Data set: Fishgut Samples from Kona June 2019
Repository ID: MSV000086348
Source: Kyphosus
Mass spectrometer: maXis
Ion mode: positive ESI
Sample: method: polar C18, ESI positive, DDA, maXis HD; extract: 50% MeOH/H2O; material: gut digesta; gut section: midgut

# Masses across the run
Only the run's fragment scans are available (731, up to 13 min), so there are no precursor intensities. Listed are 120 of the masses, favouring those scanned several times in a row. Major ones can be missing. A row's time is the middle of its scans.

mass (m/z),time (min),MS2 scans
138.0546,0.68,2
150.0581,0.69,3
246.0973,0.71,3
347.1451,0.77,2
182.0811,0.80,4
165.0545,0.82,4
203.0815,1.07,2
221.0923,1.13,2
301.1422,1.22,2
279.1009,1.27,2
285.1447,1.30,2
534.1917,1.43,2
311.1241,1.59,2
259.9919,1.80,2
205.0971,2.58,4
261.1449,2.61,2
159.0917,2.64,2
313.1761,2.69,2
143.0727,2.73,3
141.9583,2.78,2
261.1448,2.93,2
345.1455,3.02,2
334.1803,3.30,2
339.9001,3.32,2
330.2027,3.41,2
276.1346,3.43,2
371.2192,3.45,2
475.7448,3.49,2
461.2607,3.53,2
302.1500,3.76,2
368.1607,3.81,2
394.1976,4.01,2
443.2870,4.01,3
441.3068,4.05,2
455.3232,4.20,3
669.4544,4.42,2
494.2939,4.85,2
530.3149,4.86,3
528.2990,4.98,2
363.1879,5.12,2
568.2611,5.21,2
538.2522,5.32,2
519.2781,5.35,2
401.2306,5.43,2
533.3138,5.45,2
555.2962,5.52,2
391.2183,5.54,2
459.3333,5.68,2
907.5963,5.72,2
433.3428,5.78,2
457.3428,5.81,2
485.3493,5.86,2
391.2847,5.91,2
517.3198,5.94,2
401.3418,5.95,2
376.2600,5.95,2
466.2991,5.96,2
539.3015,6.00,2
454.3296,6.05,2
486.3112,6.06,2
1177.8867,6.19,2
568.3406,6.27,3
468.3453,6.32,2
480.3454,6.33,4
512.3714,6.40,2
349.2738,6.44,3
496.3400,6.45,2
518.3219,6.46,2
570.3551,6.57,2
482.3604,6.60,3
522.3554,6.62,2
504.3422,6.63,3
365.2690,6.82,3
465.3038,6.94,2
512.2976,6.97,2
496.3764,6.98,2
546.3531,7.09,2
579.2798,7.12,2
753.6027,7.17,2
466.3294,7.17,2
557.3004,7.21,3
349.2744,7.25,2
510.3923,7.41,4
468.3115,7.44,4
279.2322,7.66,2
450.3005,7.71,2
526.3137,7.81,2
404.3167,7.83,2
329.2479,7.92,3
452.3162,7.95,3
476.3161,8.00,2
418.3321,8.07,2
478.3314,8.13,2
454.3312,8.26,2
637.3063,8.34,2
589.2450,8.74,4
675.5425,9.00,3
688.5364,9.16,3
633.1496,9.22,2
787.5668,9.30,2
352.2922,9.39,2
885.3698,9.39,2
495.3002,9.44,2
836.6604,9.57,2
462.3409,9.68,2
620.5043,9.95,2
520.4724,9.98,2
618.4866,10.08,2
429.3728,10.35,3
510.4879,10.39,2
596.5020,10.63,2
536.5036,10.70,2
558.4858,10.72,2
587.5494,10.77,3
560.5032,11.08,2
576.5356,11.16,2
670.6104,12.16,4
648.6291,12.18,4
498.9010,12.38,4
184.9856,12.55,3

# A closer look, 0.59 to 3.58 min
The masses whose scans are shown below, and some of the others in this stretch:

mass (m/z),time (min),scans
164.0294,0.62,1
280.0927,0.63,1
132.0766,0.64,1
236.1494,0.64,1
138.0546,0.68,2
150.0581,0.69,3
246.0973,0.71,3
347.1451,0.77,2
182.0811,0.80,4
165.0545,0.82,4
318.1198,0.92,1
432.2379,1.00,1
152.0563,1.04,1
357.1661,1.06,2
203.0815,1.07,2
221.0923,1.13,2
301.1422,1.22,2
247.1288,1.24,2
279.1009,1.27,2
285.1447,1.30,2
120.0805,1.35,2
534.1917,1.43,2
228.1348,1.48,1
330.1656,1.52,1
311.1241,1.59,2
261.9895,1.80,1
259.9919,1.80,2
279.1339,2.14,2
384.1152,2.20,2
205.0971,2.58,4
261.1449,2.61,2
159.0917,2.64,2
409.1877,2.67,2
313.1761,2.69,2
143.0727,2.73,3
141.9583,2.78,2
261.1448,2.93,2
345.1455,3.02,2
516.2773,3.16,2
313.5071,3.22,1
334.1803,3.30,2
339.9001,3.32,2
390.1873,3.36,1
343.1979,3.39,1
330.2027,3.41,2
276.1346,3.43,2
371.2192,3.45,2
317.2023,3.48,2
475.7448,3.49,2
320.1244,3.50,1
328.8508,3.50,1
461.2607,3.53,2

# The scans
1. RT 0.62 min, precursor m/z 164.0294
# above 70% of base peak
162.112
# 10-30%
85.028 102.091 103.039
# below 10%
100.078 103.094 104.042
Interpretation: Fragments with one fitting formula: 103.039 C4H7O3+, 85.028 C4H5O2+.

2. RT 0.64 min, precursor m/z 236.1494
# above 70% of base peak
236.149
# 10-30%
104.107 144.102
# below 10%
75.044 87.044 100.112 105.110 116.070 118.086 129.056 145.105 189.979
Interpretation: Ion formula probably C10H22NO5+. Estimated probability 0.53.
Structure candidates for C10H22NO5 [M]+, most likely first:
C[N+](C)(C)CC(O)CC(=O)OCC(O)CO (in silico): 0.10
not listed: 0.90
Peak assignments:
75.044: C3H7O2+
87.044: C4H7O2+
100.112: C6H14N+
104.107: C5H14NO+
116.070: C5H10NO2+
118.086: C5H12NO2+
144.102: C7H14NO2+
236.149: C10H22NO5+ (precursor)

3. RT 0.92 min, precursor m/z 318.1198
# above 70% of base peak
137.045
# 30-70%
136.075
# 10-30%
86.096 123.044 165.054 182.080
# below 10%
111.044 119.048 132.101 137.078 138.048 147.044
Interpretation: Fragments with one fitting formula: 136.075 C8H10NO+, 123.044 C7H7O2+, 111.044 C6H7O2+, 86.096 C5H12N+. Possible markers: 136.075 (tyrosine immonium).

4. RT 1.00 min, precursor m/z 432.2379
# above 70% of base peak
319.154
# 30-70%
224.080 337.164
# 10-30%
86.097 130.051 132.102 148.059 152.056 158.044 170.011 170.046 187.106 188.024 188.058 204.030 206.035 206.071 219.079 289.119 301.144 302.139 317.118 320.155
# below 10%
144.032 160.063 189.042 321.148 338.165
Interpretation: Fragments with one fitting formula: 132.102 C6H14NO2+, 86.097 C5H12N+. Possible markers: 86.097 (leucine or isoleucine immonium).

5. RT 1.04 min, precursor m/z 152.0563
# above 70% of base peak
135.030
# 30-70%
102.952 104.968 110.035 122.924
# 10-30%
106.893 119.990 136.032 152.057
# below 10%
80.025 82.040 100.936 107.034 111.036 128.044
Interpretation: Ion formula C5H6N5O+; adduct and structure open. Some main peaks are unassigned, so the spectrum may be mixed.

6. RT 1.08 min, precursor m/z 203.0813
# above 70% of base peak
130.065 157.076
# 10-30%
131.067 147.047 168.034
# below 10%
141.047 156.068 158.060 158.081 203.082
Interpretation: Likely formula C11H10N2O2 ([M+H]+, ion C11H11N2O2+). Estimated probability 0.87.
Structure candidates for C11H10N2O2 [M+H]+, most likely first:
Imino-tryptophan, N=C(Cc1c[nH]c2ccccc12)C(=O)O: 0.09
2-(1H-1,4-benzodiazepin-3-yl)acetic acid, O=C(O)CC1=CNc2ccccc2C=N1: 0.03
not listed: 0.88
Peak assignments:
130.065: C9H8N+
157.076: C10H9N2+
158.060: C10H8NO+
203.082: C11H11N2O2+ (precursor)

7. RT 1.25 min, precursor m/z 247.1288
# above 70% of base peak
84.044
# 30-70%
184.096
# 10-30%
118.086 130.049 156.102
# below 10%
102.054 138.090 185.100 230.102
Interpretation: Tentatively gamma-glutamylvaline, CC(C)C(NC(=O)CCC(N)C(=O)O)C(=O)O (C10H18N2O5, [M+H]+). Estimated probability 0.55. Likely class: Carboxylic acids and derivatives.
Structure candidates for C10H18N2O5 [M+H]+, most likely first:
gamma-glutamylvaline, CC(C)C(NC(=O)CCC(N)C(=O)O)C(=O)O: 0.55
2-amino-5-[[(1S)-1-carboxybutyl]amino]-5-oxopentanoic acid, CCCC(NC(=O)CCC(N)C(=O)O)C(=O)O: 0.04
H-glu-val-oh, CC(C)C(NC(=O)C(N)CCC(=O)O)C(=O)O: 0.03
not listed: 0.38
Peak assignments:
84.044: C4H6NO+
102.054: C4H8NO2+
118.086: C5H12NO2+
130.049: C5H8NO3+
138.090: C8H12NO+
156.102: C8H14NO2+
184.096: C9H14NO3+
230.102: C10H16NO5+

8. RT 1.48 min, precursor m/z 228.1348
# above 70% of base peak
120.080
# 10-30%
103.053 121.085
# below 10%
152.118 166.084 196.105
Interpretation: Fragments with one fitting formula: 152.118 C8H14N3+, 120.080 C8H10N+. Possible markers: 120.080 (phenylalanine immonium). Tentative formulas, best first: C10H18N3O3+, score 0.31.

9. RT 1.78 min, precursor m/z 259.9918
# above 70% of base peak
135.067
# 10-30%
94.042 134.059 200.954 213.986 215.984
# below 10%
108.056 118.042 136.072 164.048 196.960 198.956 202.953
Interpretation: [M+H]+ of C9H10BrNO3, probably 3-Bromo-tyrosine, NC(Cc1ccc(O)c(Br)c1)C(=O)O. Estimated probability 0.73. Likely class: Carboxylic acids and derivatives.
Structure candidates for C9H10BrNO3 [M+H]+, most likely first:
3-Bromo-tyrosine, NC(Cc1ccc(O)c(Br)c1)C(=O)O: 0.73
not listed: 0.27
Peak assignments:
94.042: C6H6O+•
134.059: C8H8NO+
135.067: C8H9NO+•
196.960: C8H6BrO+
200.954: C7H6BrO2+
213.986: C8H9BrNO+

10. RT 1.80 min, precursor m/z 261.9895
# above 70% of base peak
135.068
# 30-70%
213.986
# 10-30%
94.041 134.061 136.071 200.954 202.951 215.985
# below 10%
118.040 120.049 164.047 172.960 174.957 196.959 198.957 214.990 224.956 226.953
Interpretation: Precursor loses CH2O2 to 215.985, CH4S to 213.986.

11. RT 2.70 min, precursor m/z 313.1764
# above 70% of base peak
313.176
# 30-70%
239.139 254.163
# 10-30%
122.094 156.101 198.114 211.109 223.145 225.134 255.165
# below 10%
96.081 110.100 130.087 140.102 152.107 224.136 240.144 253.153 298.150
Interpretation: Fragments with one fitting formula: 152.107 C9H14NO+, 96.081 C6H10N+. Tentative formulas, best first: C15H25N2O5+, score 0.15.

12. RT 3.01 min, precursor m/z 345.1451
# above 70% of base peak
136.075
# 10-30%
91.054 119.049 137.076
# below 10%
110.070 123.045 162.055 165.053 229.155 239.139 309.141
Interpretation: [M+H]+ of C18H20N2O5; a weak lead is Tyr-Tyr, NC(Cc1ccc(O)cc1)C(=O)NC(Cc1ccc(O)cc1)C(=O)O or something close to it. Estimated probability 0.68. Likely class: Carboxylic acids and derivatives.
Peak assignments:
91.054: C7H7+
119.049: C8H7O+
136.075: C8H10NO+
162.055: C9H8NO2+
165.053: C9H9O3+

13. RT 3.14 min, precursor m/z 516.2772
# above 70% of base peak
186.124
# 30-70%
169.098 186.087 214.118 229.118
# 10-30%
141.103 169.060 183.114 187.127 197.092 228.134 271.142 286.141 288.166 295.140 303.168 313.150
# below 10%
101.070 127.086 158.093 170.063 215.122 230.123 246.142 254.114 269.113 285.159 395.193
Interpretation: Fragments with one fitting formula: 169.060 C7H9N2O3+, 141.103 C7H13N2O+, 101.070 C4H9N2O+.

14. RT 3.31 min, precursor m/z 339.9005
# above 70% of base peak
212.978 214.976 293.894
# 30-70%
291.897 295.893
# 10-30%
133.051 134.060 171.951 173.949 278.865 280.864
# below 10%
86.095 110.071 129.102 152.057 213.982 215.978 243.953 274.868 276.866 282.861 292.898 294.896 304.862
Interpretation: Reads as inorganic or metal-containing ion. Estimated probability 0.80.

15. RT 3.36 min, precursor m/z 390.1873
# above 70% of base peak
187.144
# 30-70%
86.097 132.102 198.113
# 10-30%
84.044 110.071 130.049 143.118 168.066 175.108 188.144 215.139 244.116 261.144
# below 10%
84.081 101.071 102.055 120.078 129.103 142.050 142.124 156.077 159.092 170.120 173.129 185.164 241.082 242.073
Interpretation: Likely formula C16H27N3O8 ([M+H]+, ion C16H28N3O8+). Estimated probability 0.99. Likely class: Carboxylic acids and derivatives.
Structure candidates for C16H27N3O8 [M+H]+, most likely first:
CC(C)CC(NC(=O)CCC(NC(=O)CCC(N)C(=O)O)C(=O)O)C(=O)O (in silico): 0.14
CC(C)CC(NC(=O)CCC(N)C(=O)O)C(=O)NC(CCC(=O)O)C(=O)O: 0.09
CCC(C)C(NC(=O)CCC(NC(=O)CCC(N)C(=O)O)C(=O)O)C(=O)O (in silico): 0.03
not listed: 0.74
Peak assignments:
84.044: C4H6NO+
84.081: C5H10N+
86.097: C5H12N+
101.071: C4H9N2O+
102.055: C4H8NO2+
110.071: C5H8N3+
130.049: C5H8NO3+
132.102: C6H14NO2+
142.050: C6H8NO3+
143.118: C7H15N2O+
156.077: C6H10N3O2+
159.092: C10H11N2+
168.066: C8H10NO3+
173.129: C8H17N2O2+
175.108: C7H15N2O3+
185.164: C10H21N2O+
187.144: C9H19N2O2+
198.113: C10H16NO3+
215.139: C10H19N2O3+
241.082: C10H13N2O5+
261.144: C11H21N2O5+

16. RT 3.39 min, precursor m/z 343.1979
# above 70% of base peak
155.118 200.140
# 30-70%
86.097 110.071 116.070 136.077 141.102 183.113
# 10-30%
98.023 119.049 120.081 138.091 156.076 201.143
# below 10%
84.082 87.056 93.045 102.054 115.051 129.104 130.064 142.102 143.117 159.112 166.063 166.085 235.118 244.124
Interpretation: Likely formula C15H26N4O5 ([M+H]+, ion C15H27N4O5+). Estimated probability 0.95. Likely class: Carboxylic acids and derivatives.
Structure candidates for C15H26N4O5 [M+H]+, most likely first:
Asn-Ile-Pro, CCC(C)C(NC(=O)C(N)CC(N)=O)C(=O)N1CCCC1C(=O)O: 0.15
Asn-Leu-Pro, CC(C)CC(NC(=O)C(N)CC(N)=O)C(=O)N1CCCC1C(=O)O: 0.03
not listed: 0.82
Peak assignments:
86.097: C5H12N+
87.056: C3H7N2O+
93.045: C5H5N2+
98.023: C4H4NO2+
110.071: C5H8N3+
115.051: C4H7N2O2+
116.070: C5H10NO2+
119.049: C8H7O+
120.081: C8H10N+
138.091: C8H12NO+
141.102: C7H13N2O+
155.118: C8H15N2O+
156.076: C6H10N3O2+
159.112: C7H15N2O2+
166.085: C9H12NO2+
183.113: C9H15N2O2+
200.140: C9H18N3O2+

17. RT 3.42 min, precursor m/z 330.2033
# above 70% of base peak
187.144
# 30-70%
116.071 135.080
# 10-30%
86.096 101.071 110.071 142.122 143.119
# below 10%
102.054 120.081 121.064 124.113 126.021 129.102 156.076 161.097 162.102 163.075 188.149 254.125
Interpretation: Likely formula C15H27N3O5 ([M+H]+, ion C15H28N3O5+). Estimated probability 0.93. Likely class: Carboxylic acids and derivatives.
Structure candidates for C15H27N3O5 [M+H]+, most likely first:
Thr-Ile-Pro, CCC(C)C(NC(=O)C(N)C(C)O)C(=O)N1CCCC1C(=O)O: 0.11
Thr-Leu-Pro, CC(C)CC(NC(=O)C(N)C(C)O)C(=O)N1CCCC1C(=O)O: 0.05
not listed: 0.84
Peak assignments:
86.096: C5H12N+
101.071: C4H9N2O+
102.054: C4H8NO2+
110.071: C5H8N3+
116.071: C5H10NO2+
120.081: C8H10N+
121.064: C8H9O+
129.102: C6H13N2O+
135.080: C9H11O+
142.122: C8H16NO+
143.119: C7H15N2O+
156.076: C6H10N3O2+
161.097: C11H13O+
162.102: C9H12N3+
163.075: C10H11O2+
187.144: C9H19N2O2+

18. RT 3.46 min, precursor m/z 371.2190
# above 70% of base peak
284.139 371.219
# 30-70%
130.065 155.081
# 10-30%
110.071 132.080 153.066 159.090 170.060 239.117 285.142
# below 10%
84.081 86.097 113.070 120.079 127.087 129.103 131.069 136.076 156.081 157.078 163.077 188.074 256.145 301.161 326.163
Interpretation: Ion formula probably C19H27N6O2+. Estimated probability 0.65.
Peak assignments:
84.081: C5H10N+
86.097: C5H12N+
110.071: C5H8N3+
113.070: C5H9N2O+
127.087: C6H11N2O+
129.103: C6H13N2O+
130.065: C9H8N+
132.080: C9H10N+
136.076: C8H10NO+
153.066: C7H9N2O2+
155.081: C7H11N2O2+
156.081: C11H10N+
159.090: C10H11N2+
170.060: C11H8NO+
239.117: C15H15N2O+
256.145: C15H18N3O+
284.139: C16H18N3O2+
371.219: C19H27N6O2+ (precursor)

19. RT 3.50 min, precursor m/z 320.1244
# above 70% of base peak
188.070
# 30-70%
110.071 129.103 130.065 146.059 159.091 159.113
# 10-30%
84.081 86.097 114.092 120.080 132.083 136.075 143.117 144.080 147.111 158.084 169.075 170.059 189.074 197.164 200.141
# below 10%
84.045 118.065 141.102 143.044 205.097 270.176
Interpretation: Likely formula C15H17N3O5 ([M+H]+, ion C15H18N3O5+). Estimated probability 0.95. Likely class: Carboxylic acids and derivatives.
Structure candidates for C15H17N3O5 [M+H]+, most likely first:
aspartyltryptophan, NC(CC(=O)O)C(=O)NC(Cc1c[nH]c2ccccc12)C(=O)O: 0.10
not listed: 0.90
Peak assignments:
84.045: C4H6NO+
84.081: C5H10N+
86.097: C5H12N+
110.071: C5H8N3+
114.092: C6H12NO+
118.065: C8H8N+
120.080: C8H10N+
130.065: C9H8N+
136.075: C8H10NO+
141.102: C7H13N2O+
144.080: C10H10N+
146.059: C9H8NO+
158.084: C10H10N2+•
159.091: C10H11N2+
170.059: C11H8NO+
188.070: C11H10NO2+
205.097: C11H13N2O2+

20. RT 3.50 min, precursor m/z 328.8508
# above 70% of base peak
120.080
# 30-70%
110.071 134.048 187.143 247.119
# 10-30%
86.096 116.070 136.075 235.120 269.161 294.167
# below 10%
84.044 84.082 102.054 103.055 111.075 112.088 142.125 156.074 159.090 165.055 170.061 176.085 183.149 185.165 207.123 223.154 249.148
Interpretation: Fragments with one fitting formula: 120.080 C8H10N+, 110.071 C5H8N3+, 103.055 C8H7+, 86.096 C5H12N+, 84.044 C4H6NO+. Possible markers: 120.080 (phenylalanine immonium), 110.071 (histidine immonium), 86.096 (leucine or isoleucine immonium).

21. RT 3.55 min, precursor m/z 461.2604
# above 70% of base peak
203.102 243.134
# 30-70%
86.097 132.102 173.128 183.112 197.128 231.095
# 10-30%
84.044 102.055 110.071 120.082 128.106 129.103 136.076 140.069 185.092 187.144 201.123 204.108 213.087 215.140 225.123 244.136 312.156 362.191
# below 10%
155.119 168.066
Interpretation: Likely formula C20H36N4O8 ([M+H]+, ion C20H37N4O8+). Estimated probability 0.98.
Structure candidates for C20H36N4O8 [M+H]+, most likely first:
CC(C)CC(NC(=O)C(CCC(=O)O)NC(=O)C(NC(=O)C(N)C(C)C)C(C)O)C(=O)O (in silico): 0.09
CCC(C)C(NC(=O)C(CCC(=O)O)NC(=O)C(NC(=O)C(N)C(C)C)C(C)O)C(=O)O (in silico): 0.06
not listed: 0.85
Peak assignments:
84.044: C4H6NO+
86.097: C5H12N+
102.055: C4H8NO2+
110.071: C5H8N3+
128.106: C7H14NO+
132.102: C6H14NO2+
136.076: C8H10NO+
168.066: C8H10NO3+
173.128: C8H17N2O2+
183.112: C9H15N2O2+
185.092: C8H13N2O3+
187.144: C9H19N2O2+
197.128: C10H17N2O2+
201.123: C9H17N2O3+
203.102: C8H15N2O4+
213.087: C9H13N2O4+
225.123: C11H17N2O3+
243.134: C11H19N2O4+
312.156: C14H22N3O5+
362.191: C15H28N3O7+

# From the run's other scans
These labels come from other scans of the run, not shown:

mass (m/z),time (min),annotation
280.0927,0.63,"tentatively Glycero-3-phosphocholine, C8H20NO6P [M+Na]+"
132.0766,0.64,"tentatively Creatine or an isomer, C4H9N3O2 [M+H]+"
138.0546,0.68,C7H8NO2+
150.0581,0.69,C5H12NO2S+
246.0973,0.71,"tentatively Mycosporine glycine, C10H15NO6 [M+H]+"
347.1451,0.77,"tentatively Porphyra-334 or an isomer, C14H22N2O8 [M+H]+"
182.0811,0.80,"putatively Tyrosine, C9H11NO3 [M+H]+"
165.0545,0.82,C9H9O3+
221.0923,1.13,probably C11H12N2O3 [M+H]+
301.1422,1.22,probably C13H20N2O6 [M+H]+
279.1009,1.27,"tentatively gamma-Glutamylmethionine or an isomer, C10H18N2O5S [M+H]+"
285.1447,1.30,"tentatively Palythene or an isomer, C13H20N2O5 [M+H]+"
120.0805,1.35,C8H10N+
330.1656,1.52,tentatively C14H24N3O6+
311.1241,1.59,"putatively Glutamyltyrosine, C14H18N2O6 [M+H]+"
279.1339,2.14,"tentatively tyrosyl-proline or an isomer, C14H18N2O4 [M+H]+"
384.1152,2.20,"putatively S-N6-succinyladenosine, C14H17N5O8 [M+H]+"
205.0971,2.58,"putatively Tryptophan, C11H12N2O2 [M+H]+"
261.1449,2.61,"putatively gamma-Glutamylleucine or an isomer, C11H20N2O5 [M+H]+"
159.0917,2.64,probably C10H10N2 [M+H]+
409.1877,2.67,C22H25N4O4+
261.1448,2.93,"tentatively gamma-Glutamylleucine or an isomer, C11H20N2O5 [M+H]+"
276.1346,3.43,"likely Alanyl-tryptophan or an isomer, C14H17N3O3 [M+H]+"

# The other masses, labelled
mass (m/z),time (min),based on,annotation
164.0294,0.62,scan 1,unlabelled
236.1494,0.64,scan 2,tentatively C10H22NO5+
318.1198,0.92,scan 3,unlabelled
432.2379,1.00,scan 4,unlabelled
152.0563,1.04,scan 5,probably C5H6N5O+ (the spectrum may be mixed)
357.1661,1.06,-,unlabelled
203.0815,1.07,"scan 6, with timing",probably [M+H-H2O]+ of the molecule that gives 221.0923 (C11H12N2O3)
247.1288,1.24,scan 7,"tentatively gamma-glutamylvaline, C10H18N2O5 [M+H]+"
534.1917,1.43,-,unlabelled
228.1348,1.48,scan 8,unlabelled
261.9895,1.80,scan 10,unlabelled
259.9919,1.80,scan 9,"likely 3-Bromo-tyrosine, C9H10BrNO3 [M+H]+"
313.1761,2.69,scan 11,unlabelled
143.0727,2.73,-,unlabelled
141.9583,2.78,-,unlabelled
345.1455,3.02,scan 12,"tentatively Tyr-Tyr or an isomer, C18H20N2O5 [M+H]+"
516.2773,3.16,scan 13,unlabelled
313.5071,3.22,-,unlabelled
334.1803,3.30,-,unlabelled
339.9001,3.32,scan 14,probably an inorganic or metal-containing ion
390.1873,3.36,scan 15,probably C16H27N3O8 [M+H]+
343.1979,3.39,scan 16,probably C15H26N4O5 [M+H]+
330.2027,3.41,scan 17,probably C15H27N3O5 [M+H]+
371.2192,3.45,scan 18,tentatively C19H27N6O2+
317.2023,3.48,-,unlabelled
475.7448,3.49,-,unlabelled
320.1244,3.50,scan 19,probably C15H17N3O5 [M+H]+
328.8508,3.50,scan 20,unlabelled
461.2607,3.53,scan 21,probably C20H36N4O8 [M+H]+

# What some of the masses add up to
- At 1.13 min, 2 masses probably come from one molecule, C11H12N2O3: 221.0923 [M+H]+ and 203.0815 [M+H-H2O]+.